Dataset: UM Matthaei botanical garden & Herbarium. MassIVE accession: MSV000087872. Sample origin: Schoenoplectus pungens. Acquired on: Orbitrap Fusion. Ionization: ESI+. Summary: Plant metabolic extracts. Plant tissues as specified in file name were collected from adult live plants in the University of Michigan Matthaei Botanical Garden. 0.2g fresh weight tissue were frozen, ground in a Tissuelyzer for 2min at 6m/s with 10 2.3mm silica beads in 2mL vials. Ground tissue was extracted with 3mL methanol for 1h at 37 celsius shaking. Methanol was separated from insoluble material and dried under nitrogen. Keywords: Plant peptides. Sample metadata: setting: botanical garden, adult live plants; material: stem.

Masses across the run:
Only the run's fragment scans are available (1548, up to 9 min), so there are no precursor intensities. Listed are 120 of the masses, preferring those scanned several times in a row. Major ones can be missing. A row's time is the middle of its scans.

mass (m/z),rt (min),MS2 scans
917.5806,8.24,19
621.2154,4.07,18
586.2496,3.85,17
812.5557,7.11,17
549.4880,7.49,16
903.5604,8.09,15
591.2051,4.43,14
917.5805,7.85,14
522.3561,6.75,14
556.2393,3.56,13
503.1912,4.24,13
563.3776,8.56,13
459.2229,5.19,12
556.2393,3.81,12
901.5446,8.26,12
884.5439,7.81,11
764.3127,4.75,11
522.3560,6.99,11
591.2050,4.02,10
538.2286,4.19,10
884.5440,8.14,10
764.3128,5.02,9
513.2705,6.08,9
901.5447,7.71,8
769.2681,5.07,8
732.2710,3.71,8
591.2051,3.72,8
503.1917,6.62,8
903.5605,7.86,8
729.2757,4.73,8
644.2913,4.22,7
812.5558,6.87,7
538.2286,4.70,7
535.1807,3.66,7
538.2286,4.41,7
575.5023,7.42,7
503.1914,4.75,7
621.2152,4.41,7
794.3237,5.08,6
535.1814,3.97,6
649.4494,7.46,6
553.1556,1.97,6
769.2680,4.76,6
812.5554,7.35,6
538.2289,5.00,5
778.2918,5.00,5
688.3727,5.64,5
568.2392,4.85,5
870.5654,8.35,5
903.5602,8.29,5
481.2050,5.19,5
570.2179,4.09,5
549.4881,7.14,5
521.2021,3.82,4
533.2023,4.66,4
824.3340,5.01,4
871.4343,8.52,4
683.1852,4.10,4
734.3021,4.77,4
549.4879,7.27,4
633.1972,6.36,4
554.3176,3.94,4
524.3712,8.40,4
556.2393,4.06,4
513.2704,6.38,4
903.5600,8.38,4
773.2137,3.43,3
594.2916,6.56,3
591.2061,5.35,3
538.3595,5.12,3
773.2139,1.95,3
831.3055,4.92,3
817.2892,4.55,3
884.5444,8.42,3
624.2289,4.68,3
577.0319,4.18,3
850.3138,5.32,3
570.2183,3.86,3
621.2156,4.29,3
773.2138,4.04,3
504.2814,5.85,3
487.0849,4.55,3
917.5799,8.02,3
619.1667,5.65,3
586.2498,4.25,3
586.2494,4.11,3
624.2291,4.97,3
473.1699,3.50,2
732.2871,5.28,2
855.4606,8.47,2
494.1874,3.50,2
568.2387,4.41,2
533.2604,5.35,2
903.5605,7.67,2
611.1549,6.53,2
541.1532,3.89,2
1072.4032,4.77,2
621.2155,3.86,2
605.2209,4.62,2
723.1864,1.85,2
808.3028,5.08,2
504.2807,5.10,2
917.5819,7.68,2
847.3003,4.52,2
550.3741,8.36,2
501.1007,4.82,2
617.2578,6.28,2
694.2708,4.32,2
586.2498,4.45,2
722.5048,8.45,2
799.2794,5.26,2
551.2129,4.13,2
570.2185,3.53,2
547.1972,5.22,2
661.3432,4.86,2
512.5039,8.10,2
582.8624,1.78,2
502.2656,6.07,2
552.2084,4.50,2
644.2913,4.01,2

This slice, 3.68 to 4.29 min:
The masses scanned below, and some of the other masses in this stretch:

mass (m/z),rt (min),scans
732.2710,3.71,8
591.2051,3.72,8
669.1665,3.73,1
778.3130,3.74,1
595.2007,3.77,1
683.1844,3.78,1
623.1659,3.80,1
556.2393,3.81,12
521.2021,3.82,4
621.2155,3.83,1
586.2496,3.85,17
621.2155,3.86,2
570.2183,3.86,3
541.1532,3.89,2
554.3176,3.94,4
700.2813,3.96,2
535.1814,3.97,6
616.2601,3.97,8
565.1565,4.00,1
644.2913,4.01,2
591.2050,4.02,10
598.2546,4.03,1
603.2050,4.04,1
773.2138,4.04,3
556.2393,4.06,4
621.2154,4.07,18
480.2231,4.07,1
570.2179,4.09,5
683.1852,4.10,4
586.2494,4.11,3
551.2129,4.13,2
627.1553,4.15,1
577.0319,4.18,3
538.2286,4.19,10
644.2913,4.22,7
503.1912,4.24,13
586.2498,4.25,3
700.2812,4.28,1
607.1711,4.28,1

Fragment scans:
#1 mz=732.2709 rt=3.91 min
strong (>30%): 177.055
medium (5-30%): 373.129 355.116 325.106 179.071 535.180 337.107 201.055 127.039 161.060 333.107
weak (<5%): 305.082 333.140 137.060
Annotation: C32H46NO18+; most likely C32H42O18 as [M+NH4]+. No structure assigned. Estimated probability 0.98.
Peak formulas, by exact mass: 127.039 C6H7O3+; 137.060 C8H9O2+; 161.060 C10H9O2+; 177.055 C10H9O3+; 179.071 C10H11O3+; 201.055 C12H9O3+; 305.082 C19H13O4+; 333.140 C11H25O11+; 337.107 C20H17O5+; 373.129 C20H21O7+

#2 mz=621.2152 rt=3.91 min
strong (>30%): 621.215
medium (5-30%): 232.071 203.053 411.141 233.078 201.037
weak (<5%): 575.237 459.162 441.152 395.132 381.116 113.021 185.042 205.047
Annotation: C28H38NaO14+; most likely C28H38O14 as [M+Na]+. No structure assigned. Estimated probability 0.99.
Ranked candidates for C28H38O14 [M+Na]+: COc1cc(C(OC2OC(CO)C(O)C(O)C2O)C(CO)Oc2c(OC)cc(C=CCO)cc2OC)cc(OC)c1O: 49%; COc1cc(C(O)C(COC2OC(CO)C(O)C(O)C2O)Oc2c(OC)cc(CC=CO)cc2OC)cc(OC)c1O: 10%; COc1cc(C(O)C(COC2C(O)OC(CO)C(O)C2O)Oc2c(OC)cc(C=CCO)cc2OC)cc(OC)c1O: 4%; something else: 37%
Peak formulas, by exact mass: 113.021 C3H6NaO3+; 201.037 C6H10NaO6+; 203.053 C6H12NaO6+; 205.047 C9H10NaO4+; 232.071 C11H13NaO4+•; 381.116 C16H22NaO9+; 395.132 C17H24NaO9+; 411.141 C21H24NaO7+; 441.152 C22H26NaO8+ loss of C6H12O6; 459.162 C22H28NaO9+ loss of C6H10O5; 621.215 C28H38NaO14+ (precursor)

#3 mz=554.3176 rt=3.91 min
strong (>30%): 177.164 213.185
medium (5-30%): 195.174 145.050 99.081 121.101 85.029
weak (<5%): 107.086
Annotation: C25H48NO12+; most likely C25H44O12 as [M+NH4]+. No structure assigned. Estimated probability 0.99.
Peak formulas, by exact mass: 85.029 C4H5O2+; 99.081 C6H11O+; 107.086 C8H11+; 121.101 C9H13+; 145.050 C6H9O4+; 177.164 C13H21+; 195.174 C13H23O+; 213.185 C13H25O2+

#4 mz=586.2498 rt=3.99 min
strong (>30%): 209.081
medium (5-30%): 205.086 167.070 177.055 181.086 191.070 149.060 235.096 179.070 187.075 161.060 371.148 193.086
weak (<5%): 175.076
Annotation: Tentatively COc1cc(C=CCO)ccc1OC(CO)C(OC1OC(CO)C(O)C(O)C1O)c1cc(OC)c(O)c(OC)c1 or a related isomer (C27H36O13, [M+NH4]+). Estimated probability 0.52.
Ranked candidates for C27H36O13 [M+NH4]+: COc1cc(C=CCO)ccc1OC(CO)C(OC1OC(CO)C(O)C(O)C1O)c1cc(OC)c(O)c(OC)c1: 15%; COc1cc(C=CCO)ccc1OC(CO)C(O)c1cc(OC)c(OC2OC(CO)C(O)C(O)C2O)c(OC)c1: 7%; Guaiacylglycerol beta-sinapyl ether 7-O-glucoside, COc1cc(C(OC2OC(CO)C(O)C(O)C2O)C(CO)Oc2c(OC)cc(C=CCO)cc2OC)ccc1O: 4%; Citrusin B, COc1cc(C(O)C(CO)Oc2c(OC)cc(C=CCO)cc2OC)ccc1OC1OC(CO)C(O)C(O)C1O: 3%; something else: 71%
Peak formulas, by exact mass: 149.060 C9H9O2+; 161.060 C10H9O2+; 167.070 C9H11O3+; 175.076 C11H11O2+; 177.055 C10H9O3+; 179.070 C10H11O3+; 181.086 C10H13O3+; 187.075 C12H11O2+; 191.070 C11H11O3+; 193.086 C11H13O3+; 205.086 C12H13O3+; 209.081 C11H13O4+; 235.096 C13H15O4+

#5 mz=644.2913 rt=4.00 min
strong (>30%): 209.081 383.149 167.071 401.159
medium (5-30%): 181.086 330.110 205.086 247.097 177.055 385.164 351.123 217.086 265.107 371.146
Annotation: C30H46NO14+; most likely C30H42O14 as [M+NH4]+. No structure assigned. A better scan would help confirm this. Estimated probability 0.88.
Peak formulas, by exact mass: 167.071 C9H11O3+; 177.055 C10H9O3+; 181.086 C10H13O3+; 205.086 C12H13O3+; 209.081 C11H13O4+; 217.086 C13H13O3+; 247.097 C14H15O4+; 330.110 C18H18O6+•; 351.123 C21H19O5+

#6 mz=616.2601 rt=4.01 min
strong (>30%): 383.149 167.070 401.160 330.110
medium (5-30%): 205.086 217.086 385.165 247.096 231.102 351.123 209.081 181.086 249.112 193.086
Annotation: C28H42NO14+; most likely C28H38O14 as [M+NH4]+. No structure assigned. Estimated probability 0.99. Likely class: Lignan glycosides.
Peak formulas, by exact mass: 167.070 C9H11O3+; 181.086 C10H13O3+; 193.086 C11H13O3+; 205.086 C12H13O3+; 209.081 C11H13O4+; 217.086 C13H13O3+; 231.102 C14H15O3+; 247.096 C14H15O4+; 249.112 C14H17O4+; 330.110 C18H18O6+•

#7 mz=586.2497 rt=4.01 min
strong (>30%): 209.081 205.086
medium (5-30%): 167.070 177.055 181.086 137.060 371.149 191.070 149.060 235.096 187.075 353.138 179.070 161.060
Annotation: Tentatively COc1cc(C=CCO)ccc1OC(CO)C(OC1OC(CO)C(O)C(O)C1O)c1cc(OC)c(O)c(OC)c1 or a related isomer (C27H36O13, [M+NH4]+). Estimated probability 0.52.
Ranked candidates for C27H36O13 [M+NH4]+: COc1cc(C=CCO)ccc1OC(CO)C(OC1OC(CO)C(O)C(O)C1O)c1cc(OC)c(O)c(OC)c1: 15%; COc1cc(C=CCO)ccc1OC(CO)C(O)c1cc(OC)c(OC2OC(CO)C(O)C(O)C2O)c(OC)c1: 7%; Guaiacylglycerol beta-sinapyl ether 7-O-glucoside, COc1cc(C(OC2OC(CO)C(O)C(O)C2O)C(CO)Oc2c(OC)cc(C=CCO)cc2OC)ccc1O: 4%; Citrusin B, COc1cc(C(O)C(CO)Oc2c(OC)cc(C=CCO)cc2OC)ccc1OC1OC(CO)C(O)C(O)C1O: 3%; something else: 71%
Peak formulas, by exact mass: 137.060 C8H9O2+; 149.060 C9H9O2+; 161.060 C10H9O2+; 167.070 C9H11O3+; 177.055 C10H9O3+; 179.070 C10H11O3+; 181.086 C10H13O3+; 187.075 C12H11O2+; 191.070 C11H11O3+; 205.086 C12H13O3+; 209.081 C11H13O4+; 235.096 C13H15O4+

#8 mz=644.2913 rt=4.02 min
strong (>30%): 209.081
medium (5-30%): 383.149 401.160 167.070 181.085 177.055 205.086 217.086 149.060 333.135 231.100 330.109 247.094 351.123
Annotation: C30H46NO14+; most likely C30H42O14 as [M+NH4]+. No structure assigned. A better scan would help confirm this. Estimated probability 0.89.
Peak formulas, by exact mass: 149.060 C9H9O2+; 167.070 C9H11O3+; 177.055 C10H9O3+; 209.081 C11H13O4+; 333.135 C18H21O6+; 351.123 C21H19O5+

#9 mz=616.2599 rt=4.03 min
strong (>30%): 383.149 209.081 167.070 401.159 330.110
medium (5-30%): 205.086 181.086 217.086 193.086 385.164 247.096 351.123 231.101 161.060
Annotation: C28H42NO14+; most likely C28H38O14 as [M+NH4]+. No structure assigned. Estimated probability 0.97. Likely class: Lignan glycosides.
Peak formulas, by exact mass: 161.060 C10H9O2+; 167.070 C9H11O3+; 181.086 C10H13O3+; 193.086 C11H13O3+; 205.086 C12H13O3+; 209.081 C11H13O4+; 217.086 C13H13O3+; 247.096 C14H15O4+; 330.110 C18H18O6+•

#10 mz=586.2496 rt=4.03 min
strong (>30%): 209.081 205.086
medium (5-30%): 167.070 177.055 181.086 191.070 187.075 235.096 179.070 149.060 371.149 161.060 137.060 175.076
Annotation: Tentatively COc1cc(C=CCO)ccc1OC(CO)C(OC1OC(CO)C(O)C(O)C1O)c1cc(OC)c(O)c(OC)c1 or a related isomer (C27H36O13, [M+NH4]+). Estimated probability 0.52.
Ranked candidates for C27H36O13 [M+NH4]+: COc1cc(C=CCO)ccc1OC(CO)C(OC1OC(CO)C(O)C(O)C1O)c1cc(OC)c(O)c(OC)c1: 15%; COc1cc(C=CCO)ccc1OC(CO)C(O)c1cc(OC)c(OC2OC(CO)C(O)C(O)C2O)c(OC)c1: 7%; Guaiacylglycerol beta-sinapyl ether 7-O-glucoside, COc1cc(C(OC2OC(CO)C(O)C(O)C2O)C(CO)Oc2c(OC)cc(C=CCO)cc2OC)ccc1O: 4%; Citrusin B, COc1cc(C(O)C(CO)Oc2c(OC)cc(C=CCO)cc2OC)ccc1OC1OC(CO)C(O)C(O)C1O: 3%; something else: 71%
Peak formulas, by exact mass: 137.060 C8H9O2+; 149.060 C9H9O2+; 161.060 C10H9O2+; 167.070 C9H11O3+; 175.076 C11H11O2+; 177.055 C10H9O3+; 179.070 C10H11O3+; 181.086 C10H13O3+; 187.075 C12H11O2+; 191.070 C11H11O3+; 205.086 C12H13O3+; 209.081 C11H13O4+; 235.096 C13H15O4+

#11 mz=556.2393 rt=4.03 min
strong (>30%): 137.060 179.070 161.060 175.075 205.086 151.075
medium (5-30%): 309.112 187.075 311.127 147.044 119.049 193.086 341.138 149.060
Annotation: Tentatively COc1cc(C(OC2OC(CO)C(O)C(O)C2O)C(CO)Oc2ccc(C=CCO)cc2OC)ccc1O or a related isomer (C26H34O12, [M+NH4]+). Estimated probability 0.53.
Peak formulas, by exact mass: 119.049 C8H7O+; 137.060 C8H9O2+; 147.044 C9H7O2+; 149.060 C9H9O2+; 151.075 C9H11O2+; 161.060 C10H9O2+; 175.075 C11H11O2+; 179.070 C10H11O3+; 187.075 C12H11O2+; 193.086 C11H13O3+; 205.086 C12H13O3+

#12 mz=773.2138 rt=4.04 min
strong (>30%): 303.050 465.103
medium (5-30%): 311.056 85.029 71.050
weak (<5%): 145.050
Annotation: C33H41O21+; most likely C33H40O21 as [M+H]+. No structure assigned. Estimated probability 0.97. Likely class: Flavonoids.
Ranked candidates for C33H40O21 [M+H]+: CC1OC(OC2C(Oc3c(-c4ccc(O)c(O)c4)oc4cc(OC5OC(CO)C(O)C(O)C5O)cc(O)c4c3=O)OC(CO)C(O)C2O)C(O)C(O)C1O: 8%; CC1OC(OCC2OC(Oc3c(-c4ccc(O)cc4)oc4cc(O)c(OC5OC(CO)C(O)C(O)C5O)c(O)c4c3=O)C(O)C(O)C2O)C(O)C(O)C1O: 4%; CC1OC(OCC2OC(Oc3cc(O)c4c(=O)c(OC5OC(CO)C(O)C(O)C5O)c(-c5ccc(O)c(O)c5)oc4c3)C(O)C(O)C2O)C(O)C(O)C1O: 3%; something else: 85%
Peak formulas, by exact mass: 71.050 C4H7O+; 85.029 C4H5O2+; 145.050 C6H9O4+; 303.050 C15H11O7+; 311.056 C17H11O6+; 465.103 C21H21O12+

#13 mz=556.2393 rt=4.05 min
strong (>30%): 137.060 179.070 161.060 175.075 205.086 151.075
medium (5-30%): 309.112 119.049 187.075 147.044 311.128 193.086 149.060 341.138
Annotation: Tentatively COc1cc(C(OC2OC(CO)C(O)C(O)C2O)C(CO)Oc2ccc(C=CCO)cc2OC)ccc1O or a related isomer (C26H34O12, [M+NH4]+). Estimated probability 0.53.
Peak formulas, by exact mass: 119.049 C8H7O+; 137.060 C8H9O2+; 147.044 C9H7O2+; 149.060 C9H9O2+; 151.075 C9H11O2+; 161.060 C10H9O2+; 175.075 C11H11O2+; 179.070 C10H11O3+; 187.075 C12H11O2+; 193.086 C11H13O3+; 205.086 C12H13O3+

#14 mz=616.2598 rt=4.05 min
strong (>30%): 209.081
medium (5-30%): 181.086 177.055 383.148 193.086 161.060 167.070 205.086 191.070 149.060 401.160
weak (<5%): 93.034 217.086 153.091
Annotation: Tentatively COc1cc(C=CCO)cc(OC)c1OC(CO)C(O)c1cc(OC)c(OC2OC(CO)C(O)C(O)C2O)c(OC)c1 or a related isomer (C28H38O14, [M+NH4]+). Estimated probability 0.52. Likely class: Lignan glycosides.
Ranked candidates for C28H38O14 [M+NH4]+: COc1cc(C=CCO)cc(OC)c1OC(CO)C(O)c1cc(OC)c(OC2OC(CO)C(O)C(O)C2O)c(OC)c1: 11%; COc1cc(C(O)C(COC2OC(CO)C(O)C(O)C2O)Oc2c(OC)cc(C=CCO)cc2OC)cc(OC)c1O: 9%; COc1cc(C(O)C(CO)Oc2c(OC)cc(C=CCOC3OC(CO)C(O)C(O)C3O)cc2OC)cc(OC)c1O: 4%; COc1cc(C(O)C(COC2C(O)OC(CO)C(O)C2O)Oc2c(OC)cc(C=CCO)cc2OC)cc(OC)c1O: 3%; something else: 73%
Peak formulas, by exact mass: 93.034 C6H5O+; 149.060 C9H9O2+; 153.091 C9H13O2+; 161.060 C10H9O2+; 167.070 C9H11O3+; 177.055 C10H9O3+; 181.086 C10H13O3+; 191.070 C11H11O3+; 193.086 C11H13O3+; 205.086 C12H13O3+; 209.081 C11H13O4+; 217.086 C13H13O3+

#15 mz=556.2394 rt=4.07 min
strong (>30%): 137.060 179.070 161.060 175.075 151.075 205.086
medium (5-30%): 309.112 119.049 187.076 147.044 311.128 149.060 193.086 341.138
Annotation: Tentatively COc1cc(C(OC2OC(CO)C(O)C(O)C2O)C(CO)Oc2ccc(C=CCO)cc2OC)ccc1O or a related isomer (C26H34O12, [M+NH4]+). Estimated probability 0.53.
Peak formulas, by exact mass: 119.049 C8H7O+; 137.060 C8H9O2+; 147.044 C9H7O2+; 149.060 C9H9O2+; 151.075 C9H11O2+; 161.060 C10H9O2+; 175.075 C11H11O2+; 179.070 C10H11O3+; 187.076 C12H11O2+; 193.086 C11H13O3+; 205.086 C12H13O3+

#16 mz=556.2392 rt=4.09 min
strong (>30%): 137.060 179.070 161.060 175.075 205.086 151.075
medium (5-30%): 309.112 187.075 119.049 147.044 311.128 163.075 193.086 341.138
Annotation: Tentatively COc1cc(C(OC2OC(CO)C(O)C(O)C2O)C(CO)Oc2ccc(C=CCO)cc2OC)ccc1O or a related isomer (C26H34O12, [M+NH4]+). Estimated probability 0.53.
Peak formulas, by exact mass: 119.049 C8H7O+; 137.060 C8H9O2+; 147.044 C9H7O2+; 151.075 C9H11O2+; 161.060 C10H9O2+; 163.075 C10H11O2+; 175.075 C11H11O2+; 179.070 C10H11O3+; 187.075 C12H11O2+; 193.086 C11H13O3+; 205.086 C12H13O3+

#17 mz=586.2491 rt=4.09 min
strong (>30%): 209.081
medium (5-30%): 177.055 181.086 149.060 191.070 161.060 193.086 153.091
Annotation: Tentatively Citrusin B, COc1cc(C(O)C(CO)Oc2c(OC)cc(C=CCO)cc2OC)ccc1OC1OC(CO)C(O)C(O)C1O or a related isomer (C27H36O13, [M+NH4]+). Estimated probability 0.52.
Ranked candidates for C27H36O13 [M+NH4]+: Citrusin B, COc1cc(C(O)C(CO)Oc2c(OC)cc(C=CCO)cc2OC)ccc1OC1OC(CO)C(O)C(O)C1O: 30%; Guaiacylglycerol beta-sinapyl ether 7-O-glucoside, COc1cc(C(OC2OC(CO)C(O)C(O)C2O)C(CO)Oc2c(OC)cc(C=CCO)cc2OC)ccc1O: 11%; COc1cc(C(O)C(CO)Oc2c(OC)cc(C=CCOC3OC(CO)C(O)C(O)C3O)cc2OC)ccc1O: 3%; something else: 56%
Peak formulas, by exact mass: 149.060 C9H9O2+; 153.091 C9H13O2+; 161.060 C10H9O2+; 177.055 C10H9O3+; 181.086 C10H13O3+; 191.070 C11H11O3+; 193.086 C11H13O3+; 209.081 C11H13O4+

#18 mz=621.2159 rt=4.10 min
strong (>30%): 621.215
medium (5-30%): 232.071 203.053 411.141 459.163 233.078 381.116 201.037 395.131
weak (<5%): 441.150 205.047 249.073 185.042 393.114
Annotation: Tentatively COc1cc(C(O)C(COC2OC(CO)C(O)C(O)C2O)Oc2c(OC)cc(C=CCO)cc2OC)cc(OC)c1O or a related isomer (C28H38O14, [M+Na]+). Estimated probability 0.52.
Peak formulas, by exact mass: 185.042 C6H10NaO5+; 201.037 C6H10NaO6+; 203.053 C6H12NaO6+; 205.047 C9H10NaO4+; 232.071 C11H13NaO4+•; 233.078 C11H14NaO4+; 381.116 C16H22NaO9+; 395.131 C17H24NaO9+; 459.163 C22H28NaO9+ loss of C6H10O5; 621.215 C28H38NaO14+ (precursor)

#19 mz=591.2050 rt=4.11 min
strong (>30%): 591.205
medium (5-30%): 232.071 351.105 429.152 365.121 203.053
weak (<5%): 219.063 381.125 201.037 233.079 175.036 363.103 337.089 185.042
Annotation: Tentatively Citrusin B, COc1cc(C(O)C(CO)Oc2c(OC)cc(C=CCO)cc2OC)ccc1OC1OC(CO)C(O)C(O)C1O or a related isomer (C27H36O13, [M+Na]+). Estimated probability 0.59. Likely class: Lignan glycosides.
Peak formulas, by exact mass: 175.036 C8H8NaO3+; 185.042 C6H10NaO5+; 201.037 C6H10NaO6+; 203.053 C6H12NaO6+; 219.063 C10H12NaO4+; 232.071 C11H13NaO4+•; 233.079 C11H14NaO4+; 337.089 C14H18NaO8+; 351.105 C15H20NaO8+; 365.121 C16H22NaO8+; 429.152 C21H26NaO8+ loss of C6H10O5; 591.205 C27H36NaO13+ (precursor)

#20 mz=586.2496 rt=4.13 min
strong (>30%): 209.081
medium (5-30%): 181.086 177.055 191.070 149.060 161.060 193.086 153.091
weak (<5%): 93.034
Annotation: Tentatively Citrusin B, COc1cc(C(O)C(CO)Oc2c(OC)cc(C=CCO)cc2OC)ccc1OC1OC(CO)C(O)C(O)C1O or a related isomer (C27H36O13, [M+NH4]+). Estimated probability 0.52.
Ranked candidates for C27H36O13 [M+NH4]+: Citrusin B, COc1cc(C(O)C(CO)Oc2c(OC)cc(C=CCO)cc2OC)ccc1OC1OC(CO)C(O)C(O)C1O: 30%; Guaiacylglycerol beta-sinapyl ether 7-O-glucoside, COc1cc(C(OC2OC(CO)C(O)C(O)C2O)C(CO)Oc2c(OC)cc(C=CCO)cc2OC)ccc1O: 11%; COc1cc(C(O)C(CO)Oc2c(OC)cc(C=CCOC3OC(CO)C(O)C(O)C3O)cc2OC)ccc1O: 3%; something else: 56%
Peak formulas, by exact mass: 93.034 C6H5O+; 149.060 C9H9O2+; 153.091 C9H13O2+; 161.060 C10H9O2+; 177.055 C10H9O3+; 181.086 C10H13O3+; 191.070 C11H11O3+; 193.086 C11H13O3+; 209.081 C11H13O4+

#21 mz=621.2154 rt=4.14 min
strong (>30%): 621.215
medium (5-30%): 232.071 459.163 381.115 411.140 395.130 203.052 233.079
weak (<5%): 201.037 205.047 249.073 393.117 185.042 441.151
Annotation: Tentatively COc1cc(C(O)C(COC2OC(CO)C(O)C(O)C2O)Oc2c(OC)cc(C=CCO)cc2OC)cc(OC)c1O or a related isomer (C28H38O14, [M+Na]+). Estimated probability 0.52.
Peak formulas, by exact mass: 185.042 C6H10NaO5+; 201.037 C6H10NaO6+; 203.052 C6H12NaO6+; 205.047 C9H10NaO4+; 232.071 C11H13NaO4+•; 233.079 C11H14NaO4+; 381.115 C16H22NaO9+; 393.117 C17H22NaO9+; 459.163 C22H28NaO9+ loss of C6H10O5; 621.215 C28H38NaO14+ (precursor)

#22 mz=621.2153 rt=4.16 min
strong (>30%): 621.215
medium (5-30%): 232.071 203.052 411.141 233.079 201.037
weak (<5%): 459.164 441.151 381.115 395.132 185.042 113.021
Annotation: C28H38NaO14+; most likely C28H38O14 as [M+Na]+. No structure assigned. Estimated probability 1.00.
Ranked candidates for C28H38O14 [M+Na]+: COc1cc(C(OC2OC(CO)C(O)C(O)C2O)C(CO)Oc2c(OC)cc(C=CCO)cc2OC)cc(OC)c1O: 49%; COc1cc(C(O)C(COC2OC(CO)C(O)C(O)C2O)Oc2c(OC)cc(CC=CO)cc2OC)cc(OC)c1O: 10%; COc1cc(C(O)C(COC2C(O)OC(CO)C(O)C2O)Oc2c(OC)cc(C=CCO)cc2OC)cc(OC)c1O: 4%; something else: 37%
Peak formulas, by exact mass: 113.021 C3H6NaO3+; 185.042 C6H10NaO5+; 201.037 C6H10NaO6+; 203.052 C6H12NaO6+; 232.071 C11H13NaO4+•; 233.079 C11H14NaO4+; 395.132 C17H24NaO9+; 459.164 C22H28NaO9+ loss of C6H10O5; 621.215 C28H38NaO14+ (precursor)

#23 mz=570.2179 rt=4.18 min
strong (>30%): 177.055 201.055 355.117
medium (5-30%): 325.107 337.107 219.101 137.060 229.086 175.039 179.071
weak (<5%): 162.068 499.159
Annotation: C26H36NO13+; most likely C26H32O13 as [M+NH4]+. No structure assigned. Estimated probability 0.97.
Peak formulas, by exact mass: 137.060 C8H9O2+; 175.039 C10H7O3+; 177.055 C10H9O3+; 179.071 C10H11O3+; 201.055 C12H9O3+; 229.086 C14H13O3+

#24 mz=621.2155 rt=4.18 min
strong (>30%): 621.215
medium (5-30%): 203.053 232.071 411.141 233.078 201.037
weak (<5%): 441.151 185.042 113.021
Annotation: C28H38NaO14+; most likely C28H38O14 as [M+Na]+. No structure assigned. Estimated probability 1.00.
Ranked candidates for C28H38O14 [M+Na]+: COc1cc(C(OC2OC(CO)C(O)C(O)C2O)C(CO)Oc2c(OC)cc(C=CCO)cc2OC)cc(OC)c1O: 49%; COc1cc(C(O)C(COC2OC(CO)C(O)C(O)C2O)Oc2c(OC)cc(CC=CO)cc2OC)cc(OC)c1O: 10%; COc1cc(C(O)C(COC2C(O)OC(CO)C(O)C2O)Oc2c(OC)cc(C=CCO)cc2OC)cc(OC)c1O: 4%; something else: 37%
Peak formulas, by exact mass: 113.021 C3H6NaO3+; 185.042 C6H10NaO5+; 201.037 C6H10NaO6+; 203.053 C6H12NaO6+; 232.071 C11H13NaO4+•; 233.078 C11H14NaO4+; 621.215 C28H38NaO14+ (precursor)

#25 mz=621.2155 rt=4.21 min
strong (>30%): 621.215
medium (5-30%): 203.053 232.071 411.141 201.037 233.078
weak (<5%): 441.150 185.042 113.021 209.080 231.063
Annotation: C28H38NaO14+; most likely C28H38O14 as [M+Na]+. No structure assigned. Estimated probability 1.00.
Ranked candidates for C28H38O14 [M+Na]+: COc1cc(C(OC2OC(CO)C(O)C(O)C2O)C(CO)Oc2c(OC)cc(C=CCO)cc2OC)cc(OC)c1O: 49%; COc1cc(C(O)C(COC2OC(CO)C(O)C(O)C2O)Oc2c(OC)cc(CC=CO)cc2OC)cc(OC)c1O: 10%; COc1cc(C(O)C(COC2C(O)OC(CO)C(O)C2O)Oc2c(OC)cc(C=CCO)cc2OC)cc(OC)c1O: 4%; something else: 37%
Peak formulas, by exact mass: 113.021 C3H6NaO3+; 185.042 C6H10NaO5+; 201.037 C6H10NaO6+; 203.053 C6H12NaO6+; 231.063 C11H12NaO4+; 232.071 C11H13NaO4+•; 233.078 C11H14NaO4+; 621.215 C28H38NaO14+ (precursor)

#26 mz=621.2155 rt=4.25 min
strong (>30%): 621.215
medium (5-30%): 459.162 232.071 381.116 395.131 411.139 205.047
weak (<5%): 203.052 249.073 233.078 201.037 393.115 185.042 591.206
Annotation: C28H38NaO14+; most likely C28H38O14 as [M+Na]+. No structure assigned. Estimated probability 0.97. Likely class: Lignan glycosides.
Ranked candidates for C28H38O14 [M+Na]+: COc1cc(C=CCO)cc(OC)c1OC(CO)C(O)c1cc(OC)c(OC2OC(CO)C(O)C(O)C2O)c(OC)c1: 44%; COc1cc(C(O)C(COC2OC(CO)C(O)C(O)C2O)Oc2c(OC)cc(CC=CO)cc2OC)cc(OC)c1O: 4%; COc1cc(OC(CO)C(O)c2cc(OC)c(OC3OC(CO)C(O)C(O)C3O)c(OC)c2)c(OC)cc1C=CCO: 4%; something else: 48%
Peak formulas, by exact mass: 185.042 C6H10NaO5+; 201.037 C6H10NaO6+; 203.052 C6H12NaO6+; 205.047 C9H10NaO4+; 232.071 C11H13NaO4+•; 381.116 C16H22NaO9+; 395.131 C17H24NaO9+; 459.162 C22H28NaO9+ loss of C6H10O5; 591.206 C27H36NaO13+ loss of CH2O; 621.215 C28H38NaO14+ (precursor)

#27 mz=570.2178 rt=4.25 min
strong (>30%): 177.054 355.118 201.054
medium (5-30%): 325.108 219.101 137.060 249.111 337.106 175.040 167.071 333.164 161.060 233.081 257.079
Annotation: C26H36NO13+; most likely C26H32O13 as [M+NH4]+. No structure assigned. Estimated probability 0.97.
Peak formulas, by exact mass: 137.060 C8H9O2+; 161.060 C10H9O2+; 167.071 C9H11O3+; 175.040 C10H7O3+; 177.054 C10H9O3+; 219.101 C13H15O3+; 233.081 C13H13O4+

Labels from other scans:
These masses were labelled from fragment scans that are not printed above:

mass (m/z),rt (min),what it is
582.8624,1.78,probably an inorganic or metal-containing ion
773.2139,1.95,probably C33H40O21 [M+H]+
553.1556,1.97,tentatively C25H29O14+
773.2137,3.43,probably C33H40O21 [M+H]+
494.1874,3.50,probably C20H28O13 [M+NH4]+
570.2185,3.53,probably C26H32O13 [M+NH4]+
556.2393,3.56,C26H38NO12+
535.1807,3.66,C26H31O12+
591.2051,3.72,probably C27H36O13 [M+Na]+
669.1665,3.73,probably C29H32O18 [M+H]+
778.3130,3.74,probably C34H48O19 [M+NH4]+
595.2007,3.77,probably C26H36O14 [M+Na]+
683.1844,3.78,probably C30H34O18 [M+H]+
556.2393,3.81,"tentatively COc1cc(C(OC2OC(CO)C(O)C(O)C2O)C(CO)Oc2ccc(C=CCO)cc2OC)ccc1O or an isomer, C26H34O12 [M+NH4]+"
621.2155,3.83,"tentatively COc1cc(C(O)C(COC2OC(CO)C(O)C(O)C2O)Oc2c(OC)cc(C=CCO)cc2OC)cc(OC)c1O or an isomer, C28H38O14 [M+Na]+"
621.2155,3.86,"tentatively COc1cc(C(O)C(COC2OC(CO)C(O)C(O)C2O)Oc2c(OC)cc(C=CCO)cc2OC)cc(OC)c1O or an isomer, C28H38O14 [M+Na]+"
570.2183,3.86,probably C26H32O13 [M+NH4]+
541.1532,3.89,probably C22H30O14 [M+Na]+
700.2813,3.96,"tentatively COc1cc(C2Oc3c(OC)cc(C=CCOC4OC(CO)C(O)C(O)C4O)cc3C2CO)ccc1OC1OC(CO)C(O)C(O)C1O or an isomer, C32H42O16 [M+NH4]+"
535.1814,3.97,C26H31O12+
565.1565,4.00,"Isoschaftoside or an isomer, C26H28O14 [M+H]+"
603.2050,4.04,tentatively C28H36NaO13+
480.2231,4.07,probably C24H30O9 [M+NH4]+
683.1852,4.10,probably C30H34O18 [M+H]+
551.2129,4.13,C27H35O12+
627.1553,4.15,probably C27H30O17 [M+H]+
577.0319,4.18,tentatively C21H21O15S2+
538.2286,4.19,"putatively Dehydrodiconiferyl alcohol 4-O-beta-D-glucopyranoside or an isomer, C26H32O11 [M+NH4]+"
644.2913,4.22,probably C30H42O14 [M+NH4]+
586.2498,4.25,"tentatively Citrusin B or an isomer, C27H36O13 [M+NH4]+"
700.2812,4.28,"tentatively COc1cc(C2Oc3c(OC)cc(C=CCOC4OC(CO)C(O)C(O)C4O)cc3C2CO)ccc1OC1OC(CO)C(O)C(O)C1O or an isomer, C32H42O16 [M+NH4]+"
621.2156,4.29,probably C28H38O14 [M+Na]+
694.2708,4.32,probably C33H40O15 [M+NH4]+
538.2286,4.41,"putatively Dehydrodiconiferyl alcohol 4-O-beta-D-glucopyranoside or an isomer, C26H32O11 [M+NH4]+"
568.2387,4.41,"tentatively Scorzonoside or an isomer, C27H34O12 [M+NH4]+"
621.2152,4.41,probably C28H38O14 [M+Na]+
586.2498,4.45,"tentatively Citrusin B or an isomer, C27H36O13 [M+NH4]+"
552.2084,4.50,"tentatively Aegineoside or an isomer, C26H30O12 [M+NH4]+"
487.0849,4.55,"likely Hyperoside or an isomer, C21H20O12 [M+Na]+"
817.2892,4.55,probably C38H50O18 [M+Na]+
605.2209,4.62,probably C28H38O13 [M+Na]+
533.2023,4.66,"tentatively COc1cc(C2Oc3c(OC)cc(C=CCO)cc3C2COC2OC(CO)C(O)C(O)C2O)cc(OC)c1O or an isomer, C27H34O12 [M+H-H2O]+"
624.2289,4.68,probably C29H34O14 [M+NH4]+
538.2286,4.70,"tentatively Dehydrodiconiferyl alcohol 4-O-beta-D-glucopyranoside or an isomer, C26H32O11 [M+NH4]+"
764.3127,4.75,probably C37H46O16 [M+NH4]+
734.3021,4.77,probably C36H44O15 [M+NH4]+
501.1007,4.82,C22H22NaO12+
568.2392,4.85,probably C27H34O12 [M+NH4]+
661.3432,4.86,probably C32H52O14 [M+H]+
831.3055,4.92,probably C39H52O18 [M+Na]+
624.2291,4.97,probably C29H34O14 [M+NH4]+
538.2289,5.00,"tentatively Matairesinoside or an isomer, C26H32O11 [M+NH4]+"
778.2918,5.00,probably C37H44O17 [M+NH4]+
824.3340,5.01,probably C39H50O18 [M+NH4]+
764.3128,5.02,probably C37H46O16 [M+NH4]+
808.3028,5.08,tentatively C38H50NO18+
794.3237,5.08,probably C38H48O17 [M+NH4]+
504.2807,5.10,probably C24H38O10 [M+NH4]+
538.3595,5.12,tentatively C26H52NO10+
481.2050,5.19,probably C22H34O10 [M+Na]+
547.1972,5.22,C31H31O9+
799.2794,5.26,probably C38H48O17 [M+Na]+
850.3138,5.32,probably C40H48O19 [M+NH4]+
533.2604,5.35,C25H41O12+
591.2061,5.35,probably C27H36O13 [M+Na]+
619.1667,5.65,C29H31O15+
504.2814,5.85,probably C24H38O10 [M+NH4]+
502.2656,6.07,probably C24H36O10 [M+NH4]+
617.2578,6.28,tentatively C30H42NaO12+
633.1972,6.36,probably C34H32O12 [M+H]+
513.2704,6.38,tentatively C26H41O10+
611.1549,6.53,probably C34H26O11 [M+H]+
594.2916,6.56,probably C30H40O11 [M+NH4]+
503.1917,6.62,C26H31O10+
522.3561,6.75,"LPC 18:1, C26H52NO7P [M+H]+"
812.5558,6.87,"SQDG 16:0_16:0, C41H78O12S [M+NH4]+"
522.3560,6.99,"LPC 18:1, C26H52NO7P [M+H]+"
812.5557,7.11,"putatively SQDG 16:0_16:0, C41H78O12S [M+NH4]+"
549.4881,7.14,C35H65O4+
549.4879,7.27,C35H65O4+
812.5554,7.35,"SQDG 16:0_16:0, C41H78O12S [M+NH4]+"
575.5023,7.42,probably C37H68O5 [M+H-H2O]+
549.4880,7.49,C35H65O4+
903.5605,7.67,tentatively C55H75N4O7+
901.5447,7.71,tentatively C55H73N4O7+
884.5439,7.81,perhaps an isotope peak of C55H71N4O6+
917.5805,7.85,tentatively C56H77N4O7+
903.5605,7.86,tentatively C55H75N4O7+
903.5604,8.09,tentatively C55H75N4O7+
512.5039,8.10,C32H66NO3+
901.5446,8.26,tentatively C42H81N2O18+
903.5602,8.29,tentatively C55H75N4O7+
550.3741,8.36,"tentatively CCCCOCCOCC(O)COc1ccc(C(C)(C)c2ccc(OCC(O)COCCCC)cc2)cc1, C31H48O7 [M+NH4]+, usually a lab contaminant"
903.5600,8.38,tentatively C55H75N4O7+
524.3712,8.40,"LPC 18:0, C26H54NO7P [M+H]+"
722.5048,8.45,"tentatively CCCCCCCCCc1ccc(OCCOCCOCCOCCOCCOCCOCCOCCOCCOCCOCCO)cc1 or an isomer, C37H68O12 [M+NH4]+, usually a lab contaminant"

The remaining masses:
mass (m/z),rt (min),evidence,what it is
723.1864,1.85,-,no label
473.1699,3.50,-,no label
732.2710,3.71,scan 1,probably C32H42O18 [M+NH4]+
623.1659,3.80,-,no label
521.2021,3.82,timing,probably [M+H-H2O]+ of the molecule that gives 556.2393 (C26H34O12)
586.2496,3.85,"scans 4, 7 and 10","tentatively COc1cc(C=CCO)ccc1OC(CO)C(OC1OC(CO)C(O)C(O)C1O)c1cc(OC)c(O)c(OC)c1 or an isomer, C27H36O13 [M+NH4]+"
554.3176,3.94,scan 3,probably C25H44O12 [M+NH4]+
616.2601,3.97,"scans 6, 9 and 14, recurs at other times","tentatively COc1cc(C=CCO)cc(OC)c1OC(CO)C(O)c1cc(OC)c(OC2OC(CO)C(O)C(O)C2O)c(OC)c1 or an isomer, C28H38O14 [M+NH4]+ (perhaps background, or a peak's tail)"
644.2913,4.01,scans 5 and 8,probably C30H42O14 [M+NH4]+
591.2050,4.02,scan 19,"tentatively Citrusin B or an isomer, C27H36O13 [M+Na]+"
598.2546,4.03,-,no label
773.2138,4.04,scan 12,probably C33H40O21 [M+H]+
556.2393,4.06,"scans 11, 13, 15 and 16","tentatively COc1cc(C(OC2OC(CO)C(O)C(O)C2O)C(CO)Oc2ccc(C=CCO)cc2OC)ccc1O or an isomer, C26H34O12 [M+NH4]+"
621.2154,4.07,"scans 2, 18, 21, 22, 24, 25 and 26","tentatively COc1cc(C(O)C(COC2OC(CO)C(O)C(O)C2O)Oc2c(OC)cc(C=CCO)cc2OC)cc(OC)c1O or an isomer, C28H38O14 [M+Na]+"
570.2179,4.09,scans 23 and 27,probably C26H32O13 [M+NH4]+
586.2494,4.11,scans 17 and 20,"tentatively Citrusin B or an isomer, C27H36O13 [M+NH4]+"
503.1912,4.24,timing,probably [M+H-H2O]+ of the molecule that gives 538.2286 (C26H32O11)
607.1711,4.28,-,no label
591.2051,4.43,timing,probably [M+Na]+ of the molecule that gives 586.2498 (tentatively Citrusin B or an isomer)
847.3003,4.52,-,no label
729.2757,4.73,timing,probably [M+H-H2O]+ of the molecule that gives 764.3127 (C37H46O16)
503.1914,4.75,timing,probably [M+H-H2O]+ of the molecule that gives 538.2286 (C26H32O11)
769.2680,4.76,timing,probably [M+Na]+ of the molecule that gives 764.3127 (C37H46O16)
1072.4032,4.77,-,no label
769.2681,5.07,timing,probably [M+Na]+ of the molecule that gives 764.3128 (C37H46O16)
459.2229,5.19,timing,probably [M+H]+ of the molecule that gives 481.2050 (C22H34O10)
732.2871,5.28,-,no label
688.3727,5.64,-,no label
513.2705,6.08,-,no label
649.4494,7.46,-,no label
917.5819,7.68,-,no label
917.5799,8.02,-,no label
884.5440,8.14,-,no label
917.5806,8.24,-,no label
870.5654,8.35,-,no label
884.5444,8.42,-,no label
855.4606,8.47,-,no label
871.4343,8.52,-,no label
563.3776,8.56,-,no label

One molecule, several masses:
- At 3.81 min, 2 masses probably come from one molecule, tentatively COc1cc(C(OC2OC(CO)C(O)C(O)C2O)C(CO)Oc2ccc(C=CCO)cc2OC)ccc1O or an isomer (C26H34O12): 556.2393 [M+NH4]+ and 521.2021 [M+H-H2O]+.
- At 4.19 min, 2 masses probably come from one molecule, putatively Dehydrodiconiferyl alcohol 4-O-beta-D-glucopyranoside or an isomer (C26H32O11): 538.2286 [M+NH4]+ and 503.1912 [M+H-H2O]+.
- At 4.45 min, 2 masses probably come from one molecule, tentatively Citrusin B or an isomer (C27H36O13): 586.2498 [M+NH4]+ and 591.2051 [M+Na]+.
- At 4.70 min, 2 masses probably come from one molecule, tentatively Dehydrodiconiferyl alcohol 4-O-beta-D-glucopyranoside or an isomer (C26H32O11): 538.2286 [M+NH4]+ and 503.1914 [M+H-H2O]+.
- At 4.75 min, 3 masses probably come from one molecule, C37H46O16: 764.3127 [M+NH4]+, 769.2680 [M+Na]+ and 729.2757 [M+H-H2O]+.
- At 5.02 min, 2 masses probably come from one molecule, C37H46O16: 764.3128 [M+NH4]+ and 769.2681 [M+Na]+.
- At 5.19 min, 2 masses probably come from one molecule, C22H34O10: 481.2050 [M+Na]+ and 459.2229 [M+H]+.